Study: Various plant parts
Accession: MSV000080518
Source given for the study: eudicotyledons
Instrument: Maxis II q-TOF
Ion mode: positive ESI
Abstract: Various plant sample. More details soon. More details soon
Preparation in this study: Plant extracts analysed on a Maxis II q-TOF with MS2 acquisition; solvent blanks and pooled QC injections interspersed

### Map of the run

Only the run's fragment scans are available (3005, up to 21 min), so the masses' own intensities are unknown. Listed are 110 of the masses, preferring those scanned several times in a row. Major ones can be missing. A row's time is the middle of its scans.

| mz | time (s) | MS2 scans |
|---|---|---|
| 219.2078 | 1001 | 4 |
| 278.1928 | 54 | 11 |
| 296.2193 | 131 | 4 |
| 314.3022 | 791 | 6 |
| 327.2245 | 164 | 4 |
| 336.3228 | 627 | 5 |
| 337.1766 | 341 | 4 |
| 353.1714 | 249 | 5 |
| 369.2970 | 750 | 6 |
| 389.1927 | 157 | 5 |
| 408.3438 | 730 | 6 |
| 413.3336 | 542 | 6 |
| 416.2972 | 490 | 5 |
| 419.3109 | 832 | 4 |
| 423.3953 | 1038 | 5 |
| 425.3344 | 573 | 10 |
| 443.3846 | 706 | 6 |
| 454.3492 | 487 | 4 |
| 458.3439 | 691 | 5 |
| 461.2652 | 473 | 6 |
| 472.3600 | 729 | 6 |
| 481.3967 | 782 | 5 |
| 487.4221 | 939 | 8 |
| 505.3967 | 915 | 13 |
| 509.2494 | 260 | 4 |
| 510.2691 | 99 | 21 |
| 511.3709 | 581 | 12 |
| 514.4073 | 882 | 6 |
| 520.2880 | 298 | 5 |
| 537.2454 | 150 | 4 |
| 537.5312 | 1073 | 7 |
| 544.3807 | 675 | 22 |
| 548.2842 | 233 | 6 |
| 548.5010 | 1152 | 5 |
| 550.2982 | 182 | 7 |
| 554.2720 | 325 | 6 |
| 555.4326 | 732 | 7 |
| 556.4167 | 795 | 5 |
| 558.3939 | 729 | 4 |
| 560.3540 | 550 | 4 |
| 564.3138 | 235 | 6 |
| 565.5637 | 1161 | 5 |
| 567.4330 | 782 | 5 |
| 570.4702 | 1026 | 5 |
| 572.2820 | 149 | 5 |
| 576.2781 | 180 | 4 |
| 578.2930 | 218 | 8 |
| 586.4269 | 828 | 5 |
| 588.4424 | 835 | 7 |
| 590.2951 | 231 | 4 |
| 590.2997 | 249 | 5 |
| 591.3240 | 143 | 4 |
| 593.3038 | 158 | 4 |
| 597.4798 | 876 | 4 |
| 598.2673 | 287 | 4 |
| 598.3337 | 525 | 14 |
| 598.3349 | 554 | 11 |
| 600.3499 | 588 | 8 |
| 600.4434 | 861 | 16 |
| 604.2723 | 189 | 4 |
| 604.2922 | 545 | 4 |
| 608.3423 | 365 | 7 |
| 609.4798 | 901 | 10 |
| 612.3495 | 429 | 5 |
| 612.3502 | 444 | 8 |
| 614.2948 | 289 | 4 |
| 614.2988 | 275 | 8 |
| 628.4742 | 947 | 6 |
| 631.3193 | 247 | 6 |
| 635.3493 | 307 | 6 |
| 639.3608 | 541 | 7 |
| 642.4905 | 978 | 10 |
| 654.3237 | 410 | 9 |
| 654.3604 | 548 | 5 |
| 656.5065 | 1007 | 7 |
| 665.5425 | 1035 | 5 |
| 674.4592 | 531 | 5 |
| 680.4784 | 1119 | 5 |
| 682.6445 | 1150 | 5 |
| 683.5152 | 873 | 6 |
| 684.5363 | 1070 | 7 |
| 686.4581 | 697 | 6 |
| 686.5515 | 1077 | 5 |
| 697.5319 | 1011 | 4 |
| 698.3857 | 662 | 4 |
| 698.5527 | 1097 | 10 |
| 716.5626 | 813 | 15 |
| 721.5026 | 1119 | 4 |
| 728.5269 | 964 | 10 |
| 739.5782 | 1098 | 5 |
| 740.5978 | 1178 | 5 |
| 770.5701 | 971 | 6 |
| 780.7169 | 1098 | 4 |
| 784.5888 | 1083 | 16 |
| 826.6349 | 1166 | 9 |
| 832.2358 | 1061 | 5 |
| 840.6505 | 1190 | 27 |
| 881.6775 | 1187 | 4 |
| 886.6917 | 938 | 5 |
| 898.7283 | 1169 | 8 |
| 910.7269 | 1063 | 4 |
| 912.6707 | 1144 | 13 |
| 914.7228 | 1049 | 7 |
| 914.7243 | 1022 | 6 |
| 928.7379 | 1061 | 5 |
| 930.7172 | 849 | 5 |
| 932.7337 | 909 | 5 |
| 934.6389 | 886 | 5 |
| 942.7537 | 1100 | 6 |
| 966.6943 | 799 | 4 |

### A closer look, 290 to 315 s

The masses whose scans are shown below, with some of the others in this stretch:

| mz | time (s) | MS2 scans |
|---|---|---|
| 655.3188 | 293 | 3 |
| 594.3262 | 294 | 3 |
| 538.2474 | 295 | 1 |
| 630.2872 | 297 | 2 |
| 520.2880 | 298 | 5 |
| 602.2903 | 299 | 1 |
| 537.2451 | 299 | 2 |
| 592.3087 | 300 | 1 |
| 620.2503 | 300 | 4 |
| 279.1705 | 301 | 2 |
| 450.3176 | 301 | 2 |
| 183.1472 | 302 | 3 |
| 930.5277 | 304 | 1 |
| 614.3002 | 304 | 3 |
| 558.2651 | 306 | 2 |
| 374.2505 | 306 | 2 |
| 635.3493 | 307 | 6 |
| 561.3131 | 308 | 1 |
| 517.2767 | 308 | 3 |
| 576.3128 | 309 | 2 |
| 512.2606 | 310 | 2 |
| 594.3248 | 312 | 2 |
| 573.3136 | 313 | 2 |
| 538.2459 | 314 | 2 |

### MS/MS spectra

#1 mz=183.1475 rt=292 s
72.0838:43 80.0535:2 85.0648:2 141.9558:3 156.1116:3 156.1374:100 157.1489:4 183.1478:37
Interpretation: Ion C10H19N2O+, likely [M+H]+ of C10H18N2O; structure open. A better scan would help confirm this. (p = 0.92).
Chance of each structure: N-(1-cyano-2-methylpropyl)-3-methylbutanamide, CC(C)CC(=O)NC(C#N)C(C)C as [M+H]+ (7%); Valrocemide, CCCC(CCC)C(=O)NCC(N)=O as [M+H-H2O]+ (4%); N-(1-cyano-2-methylpropyl)-2,2-dimethylpropanamide, CC(C)C(C#N)NC(=O)C(C)(C)C as [M+H]+ (3%); something else (86%)
Annotated peaks: m/z 156.1374 C9H18NO+ loss of HCN; m/z 183.1478 precursor

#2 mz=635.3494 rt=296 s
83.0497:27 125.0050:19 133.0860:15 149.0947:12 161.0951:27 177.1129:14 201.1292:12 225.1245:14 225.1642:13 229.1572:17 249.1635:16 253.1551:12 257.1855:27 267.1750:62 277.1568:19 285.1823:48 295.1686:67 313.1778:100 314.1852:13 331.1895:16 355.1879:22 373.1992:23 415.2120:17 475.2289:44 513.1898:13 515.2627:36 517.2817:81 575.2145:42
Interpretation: Tentative composition C33H51N2O10+. Another ion of the same compound would help confirm this. (p = 0.57).
Annotated peaks: m/z 83.0497 C5H7O+; m/z 133.0860 C6H13O3+; m/z 149.0947 C10H13O+; m/z 161.0951 C11H13O+; m/z 177.1129 C8H17O4+; m/z 201.1292 C14H17O+; m/z 225.1642 C17H21+; m/z 229.1572 C16H21O+; m/z 249.1635 C19H21+; m/z 253.1551 C13H21N2O3+; m/z 257.1855 C13H25N2O3+; m/z 267.1750 C19H23O+; m/z 295.1686 C20H23O2+; m/z 415.2120 C24H31O6+; m/z 517.2817 C29H41O8+ loss of C4H10N2O2

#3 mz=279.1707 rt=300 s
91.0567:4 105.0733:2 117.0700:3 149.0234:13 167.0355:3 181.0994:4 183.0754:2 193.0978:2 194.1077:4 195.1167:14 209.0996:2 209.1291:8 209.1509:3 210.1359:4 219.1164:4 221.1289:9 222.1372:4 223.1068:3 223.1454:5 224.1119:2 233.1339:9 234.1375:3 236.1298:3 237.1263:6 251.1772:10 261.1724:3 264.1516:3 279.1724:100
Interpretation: Tentative composition C20H23O+. May be an in-source fragment. (p = 0.56).
Annotated peaks: m/z 117.0700 C9H9+ loss of C11H14O; m/z 181.0994 C14H13+ loss of C6H10O; m/z 195.1167 C15H15+ loss of C5H8O; m/z 219.1164 C17H15+ loss of C3H8O; m/z 223.1454 C17H19+ loss of C3H4O; m/z 233.1339 C18H17+ loss of C2H6O; m/z 237.1263 C17H17O+ loss of C3H6; m/z 251.1772 C19H23+ loss of CO; m/z 279.1724 precursor

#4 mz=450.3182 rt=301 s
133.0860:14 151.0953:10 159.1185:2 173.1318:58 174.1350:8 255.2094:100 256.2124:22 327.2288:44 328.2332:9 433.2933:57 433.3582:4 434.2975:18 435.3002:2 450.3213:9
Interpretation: Tentatively CC(C)c1ccc2c(c1)CCC1C(C)(C(=O)OCCOCCOCCO)CCCC21C (C26H40O5, [M+NH4]+). (p = 0.64).
Chance of each structure for C26H40O5 [M+NH4]+: CC(C)c1ccc2c(c1)CCC1C(C)(C(=O)OCCOCCOCCO)CCCC21C (64%); something else (36%)
Annotated peaks: m/z 151.0953 C6H15O4+; m/z 173.1318 C13H17+; m/z 255.2094 C19H27+ loss of C7H17NO5; m/z 433.2933 C26H41O5+ loss of NH3; m/z 450.3213 precursor

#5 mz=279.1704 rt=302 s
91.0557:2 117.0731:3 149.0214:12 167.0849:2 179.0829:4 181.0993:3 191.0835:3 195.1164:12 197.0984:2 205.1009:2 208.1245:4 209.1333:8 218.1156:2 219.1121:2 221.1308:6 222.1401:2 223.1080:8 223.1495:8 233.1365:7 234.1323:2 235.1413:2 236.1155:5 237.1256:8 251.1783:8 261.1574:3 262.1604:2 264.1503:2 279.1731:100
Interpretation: Reads as calcium adduct ion (CaC11H29NO4+). (p = 0.55)

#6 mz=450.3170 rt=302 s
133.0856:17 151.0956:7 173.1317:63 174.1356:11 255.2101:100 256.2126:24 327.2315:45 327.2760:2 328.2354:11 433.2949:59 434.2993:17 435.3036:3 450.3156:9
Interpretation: Tentatively CC(C)c1ccc2c(c1)CCC1C(C)(C(=O)OCCOCCOCCO)CCCC21C (C26H40O5, [M+NH4]+). (p = 0.64).
Chance of each structure for C26H40O5 [M+NH4]+: CC(C)c1ccc2c(c1)CCC1C(C)(C(=O)OCCOCCOCCO)CCCC21C (64%); something else (36%)
Annotated peaks: m/z 151.0956 C6H15O4+; m/z 173.1317 C13H17+; m/z 255.2101 C19H27+ loss of C7H17NO5; m/z 433.2949 C26H41O5+ loss of NH3; m/z 450.3156 precursor

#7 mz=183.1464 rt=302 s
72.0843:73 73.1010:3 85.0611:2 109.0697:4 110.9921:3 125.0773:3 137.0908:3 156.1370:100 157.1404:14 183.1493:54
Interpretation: Ion C10H19N2O+, likely [M+H]+ of C10H18N2O; structure open. (p = 0.98).
Chance of each structure: N-(1-cyano-2-methylpropyl)-3-methylbutanamide, CC(C)CC(=O)NC(C#N)C(C)C as [M+H]+ (8%); Valrocemide, CCCC(CCC)C(=O)NCC(N)=O as [M+H-H2O]+ (4%); N-(1-cyano-2-methylpropyl)-2,2-dimethylpropanamide, CC(C)C(C#N)NC(=O)C(C)(C)C as [M+H]+ (4%); something else (84%)
Annotated peaks: m/z 156.1370 C9H18NO+ loss of HCN; m/z 183.1493 precursor

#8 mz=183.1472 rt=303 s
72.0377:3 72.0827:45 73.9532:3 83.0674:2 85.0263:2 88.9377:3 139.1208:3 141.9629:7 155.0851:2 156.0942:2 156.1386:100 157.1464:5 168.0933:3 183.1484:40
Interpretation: Ion C10H19N2O+, likely [M+H]+ of C10H18N2O; structure open. A better scan would help confirm this. (p = 0.92).
Chance of each structure: N-(1-cyano-2-methylpropyl)-3-methylbutanamide, CC(C)CC(=O)NC(C#N)C(C)C as [M+H]+ (7%); Valrocemide, CCCC(CCC)C(=O)NCC(N)=O as [M+H-H2O]+ (4%); N-(1-cyano-2-methylpropyl)-2,2-dimethylpropanamide, CC(C)C(C#N)NC(=O)C(C)(C)C as [M+H]+ (3%); something else (86%)
Annotated peaks: m/z 156.1386 C9H18NO+ loss of HCN; m/z 183.1484 precursor

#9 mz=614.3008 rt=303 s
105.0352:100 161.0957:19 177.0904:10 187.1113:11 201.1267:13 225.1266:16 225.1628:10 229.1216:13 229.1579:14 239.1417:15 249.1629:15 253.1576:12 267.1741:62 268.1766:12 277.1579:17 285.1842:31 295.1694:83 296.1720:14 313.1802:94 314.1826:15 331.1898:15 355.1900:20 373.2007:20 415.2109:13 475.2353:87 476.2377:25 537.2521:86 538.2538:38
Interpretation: Ion C33H44NO10+, likely [M+NH4]+ of C33H40O10; structure open. (p = 0.92). Likely class: Prenol lipids.
Annotated peaks: m/z 161.0957 C11H13O+; m/z 177.0904 C11H13O2+; m/z 187.1113 C13H15O+; m/z 201.1267 C14H17O+; m/z 225.1266 C16H17O+; m/z 225.1628 C17H21+; m/z 229.1216 C15H17O2+; m/z 229.1579 C16H21O+; m/z 239.1417 C17H19O+; m/z 249.1629 C19H21+; m/z 253.1576 C18H21O+; m/z 267.1741 C19H23O+; m/z 277.1579 C20H21O+; m/z 285.1842 C19H25O2+; m/z 295.1694 C20H23O2+; m/z 313.1802 C20H25O3+; m/z 331.1898 C20H27O4+; m/z 355.1900 C22H27O4+; m/z 373.2007 C22H29O5+; m/z 415.2109 C24H31O6+ loss of C9H13NO4; m/z 475.2353 C26H35O8+ loss of C7H9NO2; m/z 537.2521 C31H37O8+ loss of C2H7NO2

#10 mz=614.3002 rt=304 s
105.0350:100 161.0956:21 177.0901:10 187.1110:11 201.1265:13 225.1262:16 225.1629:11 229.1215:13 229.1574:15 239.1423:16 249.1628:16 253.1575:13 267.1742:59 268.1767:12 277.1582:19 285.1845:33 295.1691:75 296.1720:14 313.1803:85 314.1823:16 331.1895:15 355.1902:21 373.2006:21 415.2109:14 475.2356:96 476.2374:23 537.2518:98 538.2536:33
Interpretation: Ion C33H44NO10+, likely [M+NH4]+ of C33H40O10; structure open. (p = 0.92). Likely class: Prenol lipids.
Annotated peaks: m/z 105.0350 C7H5O+; m/z 161.0956 C11H13O+; m/z 177.0901 C11H13O2+; m/z 187.1110 C13H15O+; m/z 201.1265 C14H17O+; m/z 225.1262 C16H17O+; m/z 225.1629 C17H21+; m/z 229.1215 C15H17O2+; m/z 229.1574 C16H21O+; m/z 239.1423 C17H19O+; m/z 249.1628 C19H21+; m/z 253.1575 C18H21O+; m/z 267.1742 C19H23O+; m/z 277.1582 C20H21O+; m/z 285.1845 C19H25O2+; m/z 295.1691 C20H23O2+; m/z 313.1803 C20H25O3+; m/z 331.1895 C20H27O4+; m/z 355.1902 C22H27O4+; m/z 373.2006 C22H29O5+; m/z 415.2109 C24H31O6+ loss of C9H13NO4; m/z 475.2356 C26H35O8+ loss of C7H9NO2; m/z 537.2518 C31H37O8+ loss of C2H7NO2

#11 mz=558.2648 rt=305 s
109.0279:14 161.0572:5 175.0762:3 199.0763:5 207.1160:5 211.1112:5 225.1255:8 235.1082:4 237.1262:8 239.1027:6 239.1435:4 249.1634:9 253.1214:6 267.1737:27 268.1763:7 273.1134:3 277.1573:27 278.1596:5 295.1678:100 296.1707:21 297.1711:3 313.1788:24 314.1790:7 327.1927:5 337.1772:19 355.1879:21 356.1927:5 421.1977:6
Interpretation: Tentative composition C30H40NO9+. (p = 0.89).
Annotated peaks: m/z 109.0279 C6H5O2+; m/z 199.0763 C13H11O2+; m/z 207.1160 C16H15+; m/z 211.1112 C15H15O+; m/z 225.1255 C16H17O+; m/z 237.1262 C17H17O+; m/z 239.1435 C17H19O+; m/z 249.1634 C19H21+; m/z 253.1214 C17H17O2+; m/z 267.1737 C19H23O+; m/z 277.1573 C20H21O+; m/z 295.1678 C20H23O2+; m/z 313.1788 C20H25O3+; m/z 314.1790 C12H28NO8+; m/z 327.1927 C21H27O3+; m/z 337.1772 C22H25O3+; m/z 355.1879 C22H27O4+; m/z 421.1977 C26H29O5+ loss of C4H11NO4

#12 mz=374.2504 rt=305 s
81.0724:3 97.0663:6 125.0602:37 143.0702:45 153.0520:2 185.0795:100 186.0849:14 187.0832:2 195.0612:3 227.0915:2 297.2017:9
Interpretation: Ion C19H36NO6+, likely [M+NH4]+ of C19H32O6; structure open. (p = 0.83).
Annotated peaks: m/z 97.0663 C6H9O+; m/z 125.0602 C7H9O2+; m/z 143.0702 C7H11O3+; m/z 185.0795 C9H13O4+ loss of C10H23NO2

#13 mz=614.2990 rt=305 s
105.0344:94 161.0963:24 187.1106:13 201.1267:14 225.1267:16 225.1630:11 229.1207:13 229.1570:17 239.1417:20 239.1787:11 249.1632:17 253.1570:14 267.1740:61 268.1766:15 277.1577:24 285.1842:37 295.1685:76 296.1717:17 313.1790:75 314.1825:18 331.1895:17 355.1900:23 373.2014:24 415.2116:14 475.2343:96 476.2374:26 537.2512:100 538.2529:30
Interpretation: Ion C33H44NO10+, likely [M+NH4]+ of C33H40O10; structure open. (p = 0.92). Likely class: Prenol lipids.
Annotated peaks: m/z 105.0344 C7H5O+; m/z 161.0963 C11H13O+; m/z 187.1106 C13H15O+; m/z 201.1267 C14H17O+; m/z 225.1267 C16H17O+; m/z 225.1630 C17H21+; m/z 229.1207 C15H17O2+; m/z 229.1570 C16H21O+; m/z 239.1417 C17H19O+; m/z 239.1787 C18H23+; m/z 249.1632 C19H21+; m/z 253.1570 C18H21O+; m/z 267.1740 C19H23O+; m/z 277.1577 C20H21O+; m/z 285.1842 C19H25O2+; m/z 295.1685 C20H23O2+; m/z 313.1790 C20H25O3+; m/z 331.1895 C20H27O4+; m/z 355.1900 C22H27O4+; m/z 373.2014 C22H29O5+; m/z 415.2116 C24H31O6+ loss of C9H13NO4; m/z 475.2343 C26H35O8+ loss of C7H9NO2; m/z 537.2512 C31H37O8+ loss of C2H7NO2

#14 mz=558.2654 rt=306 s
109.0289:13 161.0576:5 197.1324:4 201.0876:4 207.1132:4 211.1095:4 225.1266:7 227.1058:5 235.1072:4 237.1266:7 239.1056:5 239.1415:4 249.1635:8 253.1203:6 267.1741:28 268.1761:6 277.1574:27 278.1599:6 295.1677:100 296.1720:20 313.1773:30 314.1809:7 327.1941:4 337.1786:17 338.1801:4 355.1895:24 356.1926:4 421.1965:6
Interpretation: Tentative composition C30H40NO9+. (p = 0.89).
Annotated peaks: m/z 109.0289 C6H5O2+; m/z 161.0576 C10H9O2+; m/z 197.1324 C15H17+; m/z 211.1095 C15H15O+; m/z 225.1266 C16H17O+; m/z 227.1058 C15H15O2+; m/z 237.1266 C17H17O+; m/z 239.1056 C16H15O2+; m/z 249.1635 C19H21+; m/z 253.1203 C17H17O2+; m/z 267.1741 C19H23O+; m/z 277.1574 C20H21O+; m/z 295.1677 C20H23O2+; m/z 313.1773 C20H25O3+; m/z 327.1941 C21H27O3+; m/z 337.1786 C22H25O3+; m/z 355.1895 C22H27O4+; m/z 421.1965 C26H29O5+ loss of C4H11NO4

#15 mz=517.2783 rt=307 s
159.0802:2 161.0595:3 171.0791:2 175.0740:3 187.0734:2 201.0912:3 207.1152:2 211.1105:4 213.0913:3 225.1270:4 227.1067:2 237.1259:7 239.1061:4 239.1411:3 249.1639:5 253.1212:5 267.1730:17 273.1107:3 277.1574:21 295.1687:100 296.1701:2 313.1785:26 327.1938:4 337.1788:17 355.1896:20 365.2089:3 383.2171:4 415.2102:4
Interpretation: Tentative formulas, best first: C29H41O8+ 0.16.

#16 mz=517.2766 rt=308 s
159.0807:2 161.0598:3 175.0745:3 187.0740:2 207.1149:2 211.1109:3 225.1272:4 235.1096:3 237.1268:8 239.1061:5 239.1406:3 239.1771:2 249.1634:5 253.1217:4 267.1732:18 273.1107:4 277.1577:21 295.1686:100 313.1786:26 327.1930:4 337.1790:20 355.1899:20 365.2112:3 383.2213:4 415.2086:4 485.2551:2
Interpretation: Tentative composition C29H41O8+. (p = 0.51).
Annotated peaks: m/z 225.1272 C16H17O+; m/z 237.1268 C17H17O+; m/z 239.1061 C16H15O2+; m/z 249.1634 C19H21+; m/z 253.1217 C17H17O2+; m/z 267.1732 C19H23O+; m/z 277.1577 C20H21O+; m/z 295.1686 C20H23O2+; m/z 313.1786 C20H25O3+; m/z 327.1930 C21H27O3+ loss of C8H14O5; m/z 337.1790 C22H25O3+ loss of C7H16O5; m/z 355.1899 C22H27O4+ loss of C7H14O4; m/z 383.2213 C24H31O4+ loss of C5H10O4

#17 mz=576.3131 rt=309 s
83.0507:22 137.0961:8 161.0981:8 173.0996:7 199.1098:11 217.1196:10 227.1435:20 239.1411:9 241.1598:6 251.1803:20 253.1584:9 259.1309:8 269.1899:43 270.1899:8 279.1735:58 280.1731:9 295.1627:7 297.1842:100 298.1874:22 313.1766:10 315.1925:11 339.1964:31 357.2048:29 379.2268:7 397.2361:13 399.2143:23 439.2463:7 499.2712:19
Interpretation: Ion C31H46NO9+, likely [M+NH4]+ of C31H42O9; structure open. (p = 0.96). Likely class: Prenol lipids.
Annotated peaks: m/z 83.0507 C5H7O+; m/z 137.0961 C9H13O+; m/z 199.1098 C14H15O+; m/z 217.1196 C14H17O2+; m/z 227.1435 C16H19O+; m/z 239.1411 C17H19O+; m/z 241.1598 C17H21O+; m/z 251.1803 C19H23+; m/z 253.1584 C18H21O+; m/z 259.1309 C16H19O3+; m/z 269.1899 C19H25O+; m/z 279.1735 C20H23O+; m/z 280.1731 C12H26NO6+; m/z 297.1842 C20H25O2+; m/z 313.1766 C20H25O3+; m/z 315.1925 C20H27O3+; m/z 339.1964 C22H27O3+; m/z 357.2048 C22H29O4+; m/z 379.2268 C25H31O3+ loss of C6H15NO6; m/z 397.2361 C25H33O4+ loss of C6H13NO5; m/z 399.2143 C24H31O5+ loss of C7H15NO4; m/z 439.2463 C27H35O5+ loss of C4H11NO4; m/z 499.2712 C29H39O7+ loss of C2H7NO2

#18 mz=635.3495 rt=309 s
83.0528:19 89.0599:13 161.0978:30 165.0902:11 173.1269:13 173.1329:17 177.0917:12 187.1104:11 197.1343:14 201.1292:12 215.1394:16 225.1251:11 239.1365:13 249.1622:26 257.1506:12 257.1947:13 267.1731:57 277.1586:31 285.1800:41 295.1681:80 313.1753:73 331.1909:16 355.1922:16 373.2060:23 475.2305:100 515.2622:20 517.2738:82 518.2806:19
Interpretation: Tentative composition C33H51N2O10+. Another ion of the same compound would help confirm this. (p = 0.56).
Annotated peaks: m/z 89.0599 C4H9O2+; m/z 165.0902 C10H13O2+; m/z 173.1269 C8H17N2O2+; m/z 173.1329 C13H17+; m/z 177.0917 C11H13O2+; m/z 187.1104 C13H15O+; m/z 197.1343 C15H17+; m/z 201.1292 C14H17O+; m/z 215.1394 C10H19N2O3+; m/z 239.1365 C12H19N2O3+; m/z 267.1731 C19H23O+; m/z 277.1586 C20H21O+; m/z 285.1800 C14H25N2O4+; m/z 313.1753 C15H25N2O5+; m/z 331.1909 C20H27O4+; m/z 373.2060 C15H33O10+

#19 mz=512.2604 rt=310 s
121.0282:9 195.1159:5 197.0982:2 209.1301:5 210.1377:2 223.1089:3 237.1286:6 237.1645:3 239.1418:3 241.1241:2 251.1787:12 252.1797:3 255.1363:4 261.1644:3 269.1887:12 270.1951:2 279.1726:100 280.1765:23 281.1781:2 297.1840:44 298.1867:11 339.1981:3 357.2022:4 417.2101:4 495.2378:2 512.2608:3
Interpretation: Tentative composition C29H38NO7+. (p = 0.51).
Annotated peaks: m/z 121.0282 C7H5O2+; m/z 195.1159 C15H15+; m/z 209.1301 C16H17+; m/z 237.1286 C17H17O+; m/z 251.1787 C19H23+; m/z 255.1363 C17H19O2+; m/z 269.1887 C19H25O+; m/z 279.1726 C20H23O+; m/z 297.1840 C20H25O2+; m/z 357.2022 C22H29O4+ loss of C7H9NO3; m/z 512.2608 precursor

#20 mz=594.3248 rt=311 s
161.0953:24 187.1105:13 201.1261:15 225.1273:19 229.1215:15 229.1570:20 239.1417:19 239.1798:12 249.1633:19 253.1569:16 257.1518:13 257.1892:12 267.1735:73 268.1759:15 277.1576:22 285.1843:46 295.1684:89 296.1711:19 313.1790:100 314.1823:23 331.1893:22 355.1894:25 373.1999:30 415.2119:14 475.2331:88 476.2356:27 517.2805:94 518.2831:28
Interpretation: [M+NH4]+ of C31H44O10; a weak lead is CCC(C)C(=O)OC1C(C)C(=O)C23CC(C)C(OC(C)=O)C2(C=C(C)C(OC(C)=O)C(OC(C)=O)C2C1C2(C)C)O3 or something close to it. (p = 0.51). Likely class: Prenol lipids.
Annotated peaks: m/z 161.0953 C11H13O+; m/z 187.1105 C13H15O+; m/z 201.1261 C14H17O+; m/z 225.1273 C16H17O+; m/z 229.1215 C15H17O2+; m/z 229.1570 C16H21O+; m/z 239.1417 C17H19O+; m/z 239.1798 C18H23+; m/z 249.1633 C19H21+; m/z 253.1569 C18H21O+; m/z 257.1518 C17H21O2+; m/z 257.1892 C18H25O+; m/z 267.1735 C19H23O+; m/z 277.1576 C20H21O+; m/z 285.1843 C19H25O2+; m/z 295.1684 C20H23O2+; m/z 313.1790 C20H25O3+; m/z 331.1893 C20H27O4+; m/z 355.1894 C22H27O4+; m/z 373.1999 C22H29O5+; m/z 415.2119 C24H31O6+ loss of C7H17NO4; m/z 475.2331 C26H35O8+ loss of C5H13NO2; m/z 517.2805 C29H41O8+ loss of C2H7NO2

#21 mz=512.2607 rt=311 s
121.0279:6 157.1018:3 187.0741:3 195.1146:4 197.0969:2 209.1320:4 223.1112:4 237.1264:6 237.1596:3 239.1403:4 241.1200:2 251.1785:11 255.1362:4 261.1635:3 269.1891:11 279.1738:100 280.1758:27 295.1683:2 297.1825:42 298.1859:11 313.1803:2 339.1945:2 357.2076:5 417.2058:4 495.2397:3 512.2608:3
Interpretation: Tentative composition C29H38NO7+. (p = 0.51).
Annotated peaks: m/z 121.0279 C7H5O2+; m/z 237.1264 C17H17O+; m/z 251.1785 C19H23+; m/z 269.1891 C19H25O+; m/z 279.1738 C20H23O+; m/z 297.1825 C20H25O2+; m/z 357.2076 C22H29O4+ loss of C7H9NO3; m/z 417.2058 C27H29O4+; m/z 512.2608 precursor

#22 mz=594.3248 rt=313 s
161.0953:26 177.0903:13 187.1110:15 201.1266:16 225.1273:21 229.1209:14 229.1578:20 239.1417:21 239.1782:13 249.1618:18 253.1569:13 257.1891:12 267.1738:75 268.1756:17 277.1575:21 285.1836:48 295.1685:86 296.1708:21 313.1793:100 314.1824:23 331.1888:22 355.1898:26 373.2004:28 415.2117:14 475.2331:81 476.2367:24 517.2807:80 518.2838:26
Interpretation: [M+NH4]+ of C31H44O10; a weak lead is CCC(C)C(=O)OC1C(C)C(=O)C23CC(C)C(OC(C)=O)C2(C=C(C)C(OC(C)=O)C(OC(C)=O)C2C1C2(C)C)O3 or something close to it. (p = 0.51). Likely class: Prenol lipids.
Annotated peaks: m/z 161.0953 C11H13O+; m/z 177.0903 C11H13O2+; m/z 187.1110 C13H15O+; m/z 201.1266 C14H17O+; m/z 225.1273 C16H17O+; m/z 229.1209 C15H17O2+; m/z 229.1578 C16H21O+; m/z 239.1417 C17H19O+; m/z 239.1782 C18H23+; m/z 249.1618 C19H21+; m/z 253.1569 C18H21O+; m/z 257.1891 C18H25O+; m/z 267.1738 C19H23O+; m/z 277.1575 C20H21O+; m/z 285.1836 C19H25O2+; m/z 295.1685 C20H23O2+; m/z 313.1793 C20H25O3+; m/z 331.1888 C20H27O4+; m/z 355.1898 C22H27O4+; m/z 373.2004 C22H29O5+; m/z 415.2117 C24H31O6+ loss of C7H17NO4; m/z 475.2331 C26H35O8+ loss of C5H13NO2; m/z 517.2807 C29H41O8+ loss of C2H7NO2

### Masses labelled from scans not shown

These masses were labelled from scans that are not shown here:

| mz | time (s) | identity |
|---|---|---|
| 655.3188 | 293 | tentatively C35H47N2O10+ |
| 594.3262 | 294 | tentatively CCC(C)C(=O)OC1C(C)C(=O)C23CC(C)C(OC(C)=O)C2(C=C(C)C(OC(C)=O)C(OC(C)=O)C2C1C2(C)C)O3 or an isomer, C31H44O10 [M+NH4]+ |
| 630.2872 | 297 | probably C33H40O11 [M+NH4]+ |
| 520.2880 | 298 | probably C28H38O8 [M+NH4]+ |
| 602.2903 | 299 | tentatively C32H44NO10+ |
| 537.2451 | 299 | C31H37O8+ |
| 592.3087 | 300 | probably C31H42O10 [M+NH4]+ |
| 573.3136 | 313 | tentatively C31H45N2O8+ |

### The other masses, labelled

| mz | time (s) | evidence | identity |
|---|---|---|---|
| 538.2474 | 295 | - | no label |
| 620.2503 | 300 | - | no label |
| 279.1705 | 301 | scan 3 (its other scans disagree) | tentatively C20H23O+ |
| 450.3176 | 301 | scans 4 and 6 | tentatively CC(C)c1ccc2c(c1)CCC1C(C)(C(=O)OCCOCCOCCO)CCCC21C, C26H40O5 [M+NH4]+, usually a lab contaminant |
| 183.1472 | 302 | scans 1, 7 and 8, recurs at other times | probably C10H18N2O [M+H]+ (perhaps background, or a peak's tail) |
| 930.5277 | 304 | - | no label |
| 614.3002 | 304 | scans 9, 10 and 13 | probably C33H40O10 [M+NH4]+ |
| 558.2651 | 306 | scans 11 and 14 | tentatively C30H40NO9+ |
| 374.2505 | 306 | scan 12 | probably C19H32O6 [M+NH4]+ |
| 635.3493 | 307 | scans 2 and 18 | tentatively C33H51N2O10+ |
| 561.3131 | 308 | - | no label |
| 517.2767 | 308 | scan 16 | tentatively C29H41O8+ |
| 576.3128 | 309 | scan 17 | probably C31H42O9 [M+NH4]+ |
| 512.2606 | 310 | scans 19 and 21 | tentatively C29H38NO7+ |
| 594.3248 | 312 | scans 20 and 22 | tentatively CCC(C)C(=O)OC1C(C)C(=O)C23CC(C)C(OC(C)=O)C2(C=C(C)C(OC(C)=O)C(OC(C)=O)C2C1C2(C)C)O3 or an isomer, C31H44O10 [M+NH4]+ |
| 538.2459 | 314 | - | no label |